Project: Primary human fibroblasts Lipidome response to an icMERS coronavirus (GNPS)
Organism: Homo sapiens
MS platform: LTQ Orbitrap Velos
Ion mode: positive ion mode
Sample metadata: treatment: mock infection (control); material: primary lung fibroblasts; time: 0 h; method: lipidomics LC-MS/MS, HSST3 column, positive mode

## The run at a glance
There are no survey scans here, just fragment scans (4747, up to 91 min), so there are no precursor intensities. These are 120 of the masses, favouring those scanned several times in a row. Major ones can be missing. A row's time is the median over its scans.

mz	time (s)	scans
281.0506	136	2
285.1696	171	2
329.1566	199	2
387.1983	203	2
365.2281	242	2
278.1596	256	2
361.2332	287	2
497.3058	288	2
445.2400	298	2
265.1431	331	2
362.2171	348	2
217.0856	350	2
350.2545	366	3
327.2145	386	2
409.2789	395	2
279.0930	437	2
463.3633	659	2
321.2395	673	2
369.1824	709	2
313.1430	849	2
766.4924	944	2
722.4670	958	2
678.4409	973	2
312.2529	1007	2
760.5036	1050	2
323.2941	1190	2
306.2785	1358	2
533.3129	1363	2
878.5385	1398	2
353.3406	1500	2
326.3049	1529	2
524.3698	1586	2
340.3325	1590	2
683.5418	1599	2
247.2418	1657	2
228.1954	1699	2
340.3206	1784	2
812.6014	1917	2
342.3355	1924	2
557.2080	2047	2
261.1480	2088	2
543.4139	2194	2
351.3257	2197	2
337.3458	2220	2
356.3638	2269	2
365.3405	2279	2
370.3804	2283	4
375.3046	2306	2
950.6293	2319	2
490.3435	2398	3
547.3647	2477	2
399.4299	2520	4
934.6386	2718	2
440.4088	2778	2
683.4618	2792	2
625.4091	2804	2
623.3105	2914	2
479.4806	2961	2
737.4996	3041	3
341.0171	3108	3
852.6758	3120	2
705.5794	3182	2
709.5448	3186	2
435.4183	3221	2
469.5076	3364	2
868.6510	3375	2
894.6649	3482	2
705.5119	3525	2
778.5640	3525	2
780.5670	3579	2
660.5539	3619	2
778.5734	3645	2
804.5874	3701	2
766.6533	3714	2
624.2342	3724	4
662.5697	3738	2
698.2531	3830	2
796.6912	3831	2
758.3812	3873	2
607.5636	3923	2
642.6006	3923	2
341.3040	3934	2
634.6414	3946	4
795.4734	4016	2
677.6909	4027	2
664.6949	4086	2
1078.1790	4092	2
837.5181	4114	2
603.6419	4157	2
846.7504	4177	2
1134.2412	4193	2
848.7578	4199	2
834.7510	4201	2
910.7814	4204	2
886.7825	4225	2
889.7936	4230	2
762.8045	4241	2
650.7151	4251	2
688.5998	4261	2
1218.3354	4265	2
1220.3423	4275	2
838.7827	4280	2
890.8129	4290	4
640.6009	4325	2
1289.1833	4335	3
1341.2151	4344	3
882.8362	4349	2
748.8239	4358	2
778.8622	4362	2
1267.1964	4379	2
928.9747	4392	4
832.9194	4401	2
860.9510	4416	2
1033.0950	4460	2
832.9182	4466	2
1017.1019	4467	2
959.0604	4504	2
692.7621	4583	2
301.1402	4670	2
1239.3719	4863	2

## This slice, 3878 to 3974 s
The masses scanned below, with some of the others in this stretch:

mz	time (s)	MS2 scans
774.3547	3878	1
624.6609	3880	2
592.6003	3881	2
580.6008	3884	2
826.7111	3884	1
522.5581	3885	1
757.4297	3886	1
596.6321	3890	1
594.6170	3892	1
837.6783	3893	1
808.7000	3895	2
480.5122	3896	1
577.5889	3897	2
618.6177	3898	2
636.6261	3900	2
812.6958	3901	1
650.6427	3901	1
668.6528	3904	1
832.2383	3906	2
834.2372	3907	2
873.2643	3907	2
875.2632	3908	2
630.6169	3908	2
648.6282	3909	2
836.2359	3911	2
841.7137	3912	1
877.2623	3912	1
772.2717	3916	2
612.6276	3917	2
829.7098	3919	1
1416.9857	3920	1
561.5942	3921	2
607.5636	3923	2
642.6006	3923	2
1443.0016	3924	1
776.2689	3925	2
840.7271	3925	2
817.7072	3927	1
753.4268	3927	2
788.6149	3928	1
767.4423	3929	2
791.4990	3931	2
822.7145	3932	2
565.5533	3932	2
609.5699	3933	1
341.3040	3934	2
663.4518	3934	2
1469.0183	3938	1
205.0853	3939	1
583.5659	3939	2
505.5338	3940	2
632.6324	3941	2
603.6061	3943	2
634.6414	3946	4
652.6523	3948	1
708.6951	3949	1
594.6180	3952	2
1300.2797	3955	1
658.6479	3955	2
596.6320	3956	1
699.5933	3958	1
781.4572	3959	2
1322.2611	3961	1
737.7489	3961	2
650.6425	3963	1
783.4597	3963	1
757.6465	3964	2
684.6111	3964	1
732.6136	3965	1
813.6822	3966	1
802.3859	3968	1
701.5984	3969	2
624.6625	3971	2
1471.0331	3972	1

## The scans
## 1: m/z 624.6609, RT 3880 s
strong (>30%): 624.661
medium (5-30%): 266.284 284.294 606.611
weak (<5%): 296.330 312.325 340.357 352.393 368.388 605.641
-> Likely inorganic or metal-containing ion. This scan alone may not settle the call.

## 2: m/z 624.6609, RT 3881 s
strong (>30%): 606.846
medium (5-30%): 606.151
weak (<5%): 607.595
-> Likely inorganic or metal-containing ion. This scan alone may not settle the call.

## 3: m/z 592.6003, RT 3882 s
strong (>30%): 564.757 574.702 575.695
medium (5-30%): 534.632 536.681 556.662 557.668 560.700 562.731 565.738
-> The ion is C39H78NO2+. This scan alone may not settle the call.

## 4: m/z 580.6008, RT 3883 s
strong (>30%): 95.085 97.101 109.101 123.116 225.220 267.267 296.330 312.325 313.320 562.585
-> Low-mass fragments fit 123.116 C9H15+, 109.101 C8H13+, 97.101 C7H13+, 95.085 C7H11+. Formula: undetermined. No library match.

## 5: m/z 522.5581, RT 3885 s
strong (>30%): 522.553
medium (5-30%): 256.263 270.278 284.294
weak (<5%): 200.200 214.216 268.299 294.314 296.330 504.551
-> Candidate ion formulas, none certain: C35H72NO+, score 0.89. Top candidate: [M+H]+ of C35H71NO. Under C35H72NO+: assigned product ions: 504.551 C35H70N+, 296.330 C20H42N+, 294.314 C20H40N+, 284.294 C18H38NO+, 270.278 C17H36NO+, 268.299 C18H38N+, 256.263 C16H34NO+, 214.216 C13H28NO+, 200.200 C12H26NO+. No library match.

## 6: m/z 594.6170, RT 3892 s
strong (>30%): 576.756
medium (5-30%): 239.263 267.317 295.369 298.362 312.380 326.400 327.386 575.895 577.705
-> Best ion formula, uncertain: C39H80NO2+. This scan alone may not settle the call.

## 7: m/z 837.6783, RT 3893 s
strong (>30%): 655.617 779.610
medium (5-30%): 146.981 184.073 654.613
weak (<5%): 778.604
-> The ion is C47H95N2NaO6P+.
Peak assignments:
146.981 = C2H5NaO4P+

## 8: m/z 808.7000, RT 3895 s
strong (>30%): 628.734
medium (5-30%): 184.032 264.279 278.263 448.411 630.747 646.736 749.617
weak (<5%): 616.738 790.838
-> Best ion formula, uncertain: C49H94NO7+. This scan alone may not settle the call. Much of the strong signal is not assigned to this ion.

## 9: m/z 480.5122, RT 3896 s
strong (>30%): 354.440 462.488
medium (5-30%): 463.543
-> Best ion formula, uncertain: C32H66NO+.

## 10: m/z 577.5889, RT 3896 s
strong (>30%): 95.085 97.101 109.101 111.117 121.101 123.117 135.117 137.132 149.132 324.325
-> Likely formula C39H76O2 ([M+H]+, ion C39H77O2+).
Peak assignments:
149.132 = C11H17+
137.132 = C10H17+
135.117 = C10H15+
123.117 = C9H15+
121.101 = C9H13+
111.117 = C8H15+
109.101 = C8H13+
97.101 = C7H13+
95.085 = C7H11+

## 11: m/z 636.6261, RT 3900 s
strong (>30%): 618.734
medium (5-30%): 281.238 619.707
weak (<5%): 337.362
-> Best ion formula, uncertain: C41H82NO3+.

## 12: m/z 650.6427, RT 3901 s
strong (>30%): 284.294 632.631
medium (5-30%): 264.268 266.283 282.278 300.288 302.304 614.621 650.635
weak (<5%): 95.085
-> The ion is C42H84NO3+.
Peak assignments:
632.631 = C42H82NO2+
614.621 = C42H80NO+
302.304 = C18H40NO2+
300.288 = C18H38NO2+
284.294 = C18H38NO+
282.278 = C18H36NO+
266.283 = C18H36N+
264.268 = C18H34N+
95.085 = C7H11+

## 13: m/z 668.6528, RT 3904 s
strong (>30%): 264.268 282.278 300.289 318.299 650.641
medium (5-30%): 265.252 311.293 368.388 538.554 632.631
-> Tentatively the lipid Cer 42:0;O3 (C42H85NO4, [M+H]+).
Peak assignments:
650.641 = C42H84NO3+
632.631 = C42H82NO2+
538.554 = C35H72NO2+
368.388 = C24H50NO+
318.299 = C18H40NO3+
311.293 = C20H39O2+
300.289 = C18H38NO2+
282.278 = C18H36NO+
265.252 = C18H33O+
264.268 = C18H34N+

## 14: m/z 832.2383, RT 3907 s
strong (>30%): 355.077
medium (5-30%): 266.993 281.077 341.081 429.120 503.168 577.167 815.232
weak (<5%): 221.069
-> Likely siloxane background ion. This scan alone may not settle the call.

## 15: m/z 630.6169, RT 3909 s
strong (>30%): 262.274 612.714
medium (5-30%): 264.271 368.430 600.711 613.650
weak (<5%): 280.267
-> Best ion formula, uncertain: C42H80NO2+. Much of the strong signal is not assigned to this ion.

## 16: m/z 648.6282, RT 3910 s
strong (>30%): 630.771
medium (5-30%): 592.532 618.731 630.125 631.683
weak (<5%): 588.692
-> The ion is C42H82NO3+. This scan alone may not settle the call.

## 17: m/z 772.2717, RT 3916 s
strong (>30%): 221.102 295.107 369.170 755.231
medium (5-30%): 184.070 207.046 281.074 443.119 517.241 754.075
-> Likely siloxane background ion. This scan alone may not settle the call.

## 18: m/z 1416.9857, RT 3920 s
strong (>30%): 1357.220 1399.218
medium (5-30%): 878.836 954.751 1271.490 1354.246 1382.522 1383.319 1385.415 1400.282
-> Best ion formula, uncertain: C77H144NO17P2+. Much of the strong signal is not assigned to this ion.

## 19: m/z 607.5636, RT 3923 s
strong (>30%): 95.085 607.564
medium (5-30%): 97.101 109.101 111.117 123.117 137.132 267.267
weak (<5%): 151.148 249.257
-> The ion is C39H75O4+.
Peak assignments:
607.564 = C39H75O4+ precursor
267.267 = C18H35O+
249.257 = C18H33+
151.148 = C11H19+
137.132 = C10H17+
123.117 = C9H15+
111.117 = C8H15+
109.101 = C8H13+
97.101 = C7H13+
95.085 = C7H11+

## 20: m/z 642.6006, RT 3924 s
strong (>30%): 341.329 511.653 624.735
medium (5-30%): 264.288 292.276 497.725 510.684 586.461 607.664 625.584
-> Best ion formula, uncertain: C39H80NO5+.

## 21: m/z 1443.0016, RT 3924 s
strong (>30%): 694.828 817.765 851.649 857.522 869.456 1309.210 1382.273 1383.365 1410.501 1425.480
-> Best ion formula, uncertain: C79H146NO17P2+. Much of the strong signal is not assigned to this ion.

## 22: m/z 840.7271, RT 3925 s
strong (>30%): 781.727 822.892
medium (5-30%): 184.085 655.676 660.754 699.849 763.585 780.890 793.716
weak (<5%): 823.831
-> Best ion formula, uncertain: C50H98NO8+.
Peak assignments:
781.727 = C49H97O6+
655.676 = C46H87O+

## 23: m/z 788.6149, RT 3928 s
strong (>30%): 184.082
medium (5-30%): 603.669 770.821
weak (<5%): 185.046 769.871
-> Best ion formula, uncertain: C44H87NO8P+.

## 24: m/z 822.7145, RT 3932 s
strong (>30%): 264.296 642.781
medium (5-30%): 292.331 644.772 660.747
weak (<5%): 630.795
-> The ion is C50H96NO7+. This scan alone may not settle the call. Much of the strong signal is not assigned to this ion.

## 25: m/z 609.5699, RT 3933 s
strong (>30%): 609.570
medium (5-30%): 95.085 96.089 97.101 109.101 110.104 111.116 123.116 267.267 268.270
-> Low-mass fragments fit 123.116 C9H15+, 111.116 C8H15+, 109.101 C8H13+, 97.101 C7H13+, 95.085 C7H11+. Formula: undetermined. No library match.

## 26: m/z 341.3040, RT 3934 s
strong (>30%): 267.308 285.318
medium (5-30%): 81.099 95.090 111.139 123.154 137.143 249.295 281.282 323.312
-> The ion is C21H41O3+. This scan alone may not settle the call.

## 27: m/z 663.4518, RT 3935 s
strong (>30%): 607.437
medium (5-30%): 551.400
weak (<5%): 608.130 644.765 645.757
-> The ion is C42H64O4P+. This scan alone may not settle the call. Much of the strong signal is not assigned to this ion.

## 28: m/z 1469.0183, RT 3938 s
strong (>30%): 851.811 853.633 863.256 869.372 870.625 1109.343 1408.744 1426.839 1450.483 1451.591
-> Best ion formula, uncertain: C81H148NO17P2+. Much of the strong signal is not assigned to this ion.

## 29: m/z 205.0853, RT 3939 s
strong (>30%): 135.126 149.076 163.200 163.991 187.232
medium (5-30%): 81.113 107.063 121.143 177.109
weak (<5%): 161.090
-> The ion is C12H13O3+. This scan alone may not settle the call. Much of the strong signal is not assigned to this ion.

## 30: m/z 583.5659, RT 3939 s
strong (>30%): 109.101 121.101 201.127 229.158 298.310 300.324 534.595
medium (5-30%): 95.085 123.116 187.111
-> Low-mass fragments fit 123.116 C9H15+, 121.101 C9H13+, 109.101 C8H13+, 95.085 C7H11+. Formula: undetermined. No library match.

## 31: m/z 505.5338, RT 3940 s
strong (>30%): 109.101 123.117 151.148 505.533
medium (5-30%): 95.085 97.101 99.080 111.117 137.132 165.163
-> Likely formula C35H68O ([M+H]+, ion C35H69O+).
Peak assignments:
505.533 = C35H69O+ precursor
165.163 = C12H21+
151.148 = C11H19+
137.132 = C10H17+
123.117 = C9H15+
111.117 = C8H15+
109.101 = C8H13+
99.080 = C6H11O+
97.101 = C7H13+
95.085 = C7H11+
Chance of each structure for C35H68O [M+H]+:
pentatriacont-26-en-2-one, CCCCCCCCC=CCCCCCCCCCCCCCCCCCCCCCCCC(C)=O: 7%
pentatriacont-9-en-18-one, CCCCCCCCC=CCCCCCCCC(=O)CCCCCCCCCCCCCCCCC: 6%
something else: 87%

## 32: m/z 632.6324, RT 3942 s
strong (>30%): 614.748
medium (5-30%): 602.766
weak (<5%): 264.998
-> The ion is C42H82NO2+. This scan alone may not settle the call. Much of the strong signal is not assigned to this ion.

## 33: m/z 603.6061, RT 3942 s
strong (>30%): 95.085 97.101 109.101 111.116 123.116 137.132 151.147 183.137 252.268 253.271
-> Candidate ion formulas, none certain: C41H79O2+, score 0.90. Under C41H79O2+: fragments: 183.137 C11H19O2+, 151.147 C11H19+, 137.132 C10H17+, 123.116 C9H15+, 111.116 C8H15+, 109.101 C8H13+, 97.101 C7H13+, 95.085 C7H11+. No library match.

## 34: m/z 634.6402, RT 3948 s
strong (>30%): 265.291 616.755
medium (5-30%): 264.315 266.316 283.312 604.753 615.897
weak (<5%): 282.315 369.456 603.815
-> Likely inorganic or metal-containing ion. This scan alone may not settle the call.

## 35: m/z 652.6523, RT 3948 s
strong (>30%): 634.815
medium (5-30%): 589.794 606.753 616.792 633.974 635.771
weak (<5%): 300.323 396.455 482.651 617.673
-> Likely inorganic or metal-containing ion. This scan alone may not settle the call.

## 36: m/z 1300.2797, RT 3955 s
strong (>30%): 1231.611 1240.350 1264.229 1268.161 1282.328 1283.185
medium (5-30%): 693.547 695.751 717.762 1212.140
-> Best ion formula, uncertain: C84H167N2O6+. This ion alone may not settle the call. Much of the strong signal is not assigned to this ion.

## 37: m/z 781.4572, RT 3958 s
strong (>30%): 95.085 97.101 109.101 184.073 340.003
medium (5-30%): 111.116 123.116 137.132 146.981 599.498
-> Low-mass fragments fit 137.132 C10H17+, 123.116 C9H15+, 111.116 C8H15+, 109.101 C8H13+, 97.101 C7H13+, 95.085 C7H11+. Formula: undetermined. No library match.

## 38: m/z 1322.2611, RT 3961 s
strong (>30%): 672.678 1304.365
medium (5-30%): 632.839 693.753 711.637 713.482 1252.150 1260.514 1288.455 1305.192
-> Best ion formula, uncertain: C84H166N2NaO6+. This ion alone may not settle the call. Much of the strong signal is not assigned to this ion.

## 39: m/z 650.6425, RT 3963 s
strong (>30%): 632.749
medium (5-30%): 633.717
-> Best ion formula, uncertain: C42H84NO3+.

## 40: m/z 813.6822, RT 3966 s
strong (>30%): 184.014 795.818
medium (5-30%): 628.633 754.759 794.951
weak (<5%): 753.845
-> Likely the lipid SM 42:2;O2 (C47H93N2O6P, [M+H]+). This scan alone may not settle the call.
Peak assignments:
628.633 = C43H82NO+
184.014 = C7H7NO3P+

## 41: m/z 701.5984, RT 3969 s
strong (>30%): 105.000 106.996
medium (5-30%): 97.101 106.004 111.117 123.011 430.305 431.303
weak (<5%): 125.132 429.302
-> Low-mass fragments fit 111.117 C8H15+, 97.101 C7H13+. Formula: undetermined. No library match.

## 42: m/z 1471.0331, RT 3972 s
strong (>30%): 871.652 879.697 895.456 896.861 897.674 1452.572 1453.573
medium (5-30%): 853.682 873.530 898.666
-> Best ion formula, uncertain: C81H150NO17P2+. This ion alone may not settle the call. Much of the strong signal is not assigned to this ion.

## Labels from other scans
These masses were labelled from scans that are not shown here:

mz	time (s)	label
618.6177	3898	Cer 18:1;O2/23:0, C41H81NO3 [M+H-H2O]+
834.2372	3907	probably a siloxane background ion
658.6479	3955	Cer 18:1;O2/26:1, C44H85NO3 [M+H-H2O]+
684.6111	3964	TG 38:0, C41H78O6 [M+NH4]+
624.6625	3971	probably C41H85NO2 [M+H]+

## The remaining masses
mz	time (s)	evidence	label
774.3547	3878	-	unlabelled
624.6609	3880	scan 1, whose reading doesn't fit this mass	unlabelled
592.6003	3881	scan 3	probably C39H78NO2+
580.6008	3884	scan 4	unlabelled
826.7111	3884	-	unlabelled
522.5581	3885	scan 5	unlabelled
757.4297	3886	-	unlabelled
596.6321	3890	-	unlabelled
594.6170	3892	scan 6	tentatively C39H80NO2+
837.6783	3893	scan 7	C47H95N2NaO6P+
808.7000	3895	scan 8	tentatively C49H94NO7+ (the spectrum may be mixed)
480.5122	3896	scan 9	tentatively C32H66NO+
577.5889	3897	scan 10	probably C39H76O2 [M+H]+
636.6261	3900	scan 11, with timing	probably [M+H]+ of the molecule that gives 618.6177 (Cer 18:1;O2/23:0)
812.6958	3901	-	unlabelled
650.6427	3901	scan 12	C42H84NO3+
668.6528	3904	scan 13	tentatively Cer 42:0;O3, C42H85NO4 [M+H]+
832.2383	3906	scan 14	probably a siloxane background ion
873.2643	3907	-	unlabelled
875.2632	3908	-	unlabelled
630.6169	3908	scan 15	tentatively C42H80NO2+ (the spectrum may be mixed)
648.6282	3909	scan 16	probably C42H82NO3+
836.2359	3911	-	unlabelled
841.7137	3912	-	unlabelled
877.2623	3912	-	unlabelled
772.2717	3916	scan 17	probably a siloxane background ion
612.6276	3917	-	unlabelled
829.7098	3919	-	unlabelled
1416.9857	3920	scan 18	tentatively C77H144NO17P2+ (the spectrum may be mixed)
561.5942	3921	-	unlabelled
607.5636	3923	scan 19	C39H75O4+
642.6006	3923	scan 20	tentatively C39H80NO5+
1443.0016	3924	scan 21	tentatively C79H146NO17P2+ (the spectrum may be mixed)
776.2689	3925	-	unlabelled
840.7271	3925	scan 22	tentatively C50H98NO8+
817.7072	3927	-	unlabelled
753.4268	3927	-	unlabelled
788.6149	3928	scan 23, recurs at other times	tentatively C44H87NO8P+ (perhaps background, or a peak's tail)
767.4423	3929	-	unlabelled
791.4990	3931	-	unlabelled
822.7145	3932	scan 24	probably C50H96NO7+ (the spectrum may be mixed)
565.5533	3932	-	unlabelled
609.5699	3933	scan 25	unlabelled
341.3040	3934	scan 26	probably C21H41O3+
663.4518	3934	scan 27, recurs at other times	probably C42H64O4P+ (the spectrum may be mixed) (perhaps background, or a peak's tail)
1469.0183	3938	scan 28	tentatively C81H148NO17P2+ (the spectrum may be mixed)
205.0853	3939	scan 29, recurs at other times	probably C12H13O3+ (the spectrum may be mixed) (perhaps background, or a peak's tail)
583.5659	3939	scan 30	unlabelled
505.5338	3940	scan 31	probably C35H68O [M+H]+
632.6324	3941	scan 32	probably C42H82NO2+ (the spectrum may be mixed)
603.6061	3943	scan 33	unlabelled
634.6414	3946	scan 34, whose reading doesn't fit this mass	unlabelled
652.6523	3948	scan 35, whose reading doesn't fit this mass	unlabelled
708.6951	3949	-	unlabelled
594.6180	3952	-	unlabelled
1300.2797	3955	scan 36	tentatively C84H167N2O6+ (the spectrum may be mixed)
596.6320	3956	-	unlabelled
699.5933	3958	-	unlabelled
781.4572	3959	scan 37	unlabelled
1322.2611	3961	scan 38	tentatively C84H166N2NaO6+ (the spectrum may be mixed)
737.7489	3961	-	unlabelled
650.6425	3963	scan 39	tentatively C42H84NO3+
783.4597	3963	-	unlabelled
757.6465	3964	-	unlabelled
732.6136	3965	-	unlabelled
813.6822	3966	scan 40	likely SM 42:2;O2, C47H93N2O6P [M+H]+
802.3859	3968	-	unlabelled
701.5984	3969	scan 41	unlabelled
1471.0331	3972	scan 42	tentatively C81H150NO17P2+ (the spectrum may be mixed)

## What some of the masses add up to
- At 3898 s, 2 masses probably come from one molecule, Cer 18:1;O2/23:0 (C41H81NO3): 618.6177 [M+H-H2O]+ and 636.6261 [M+H]+.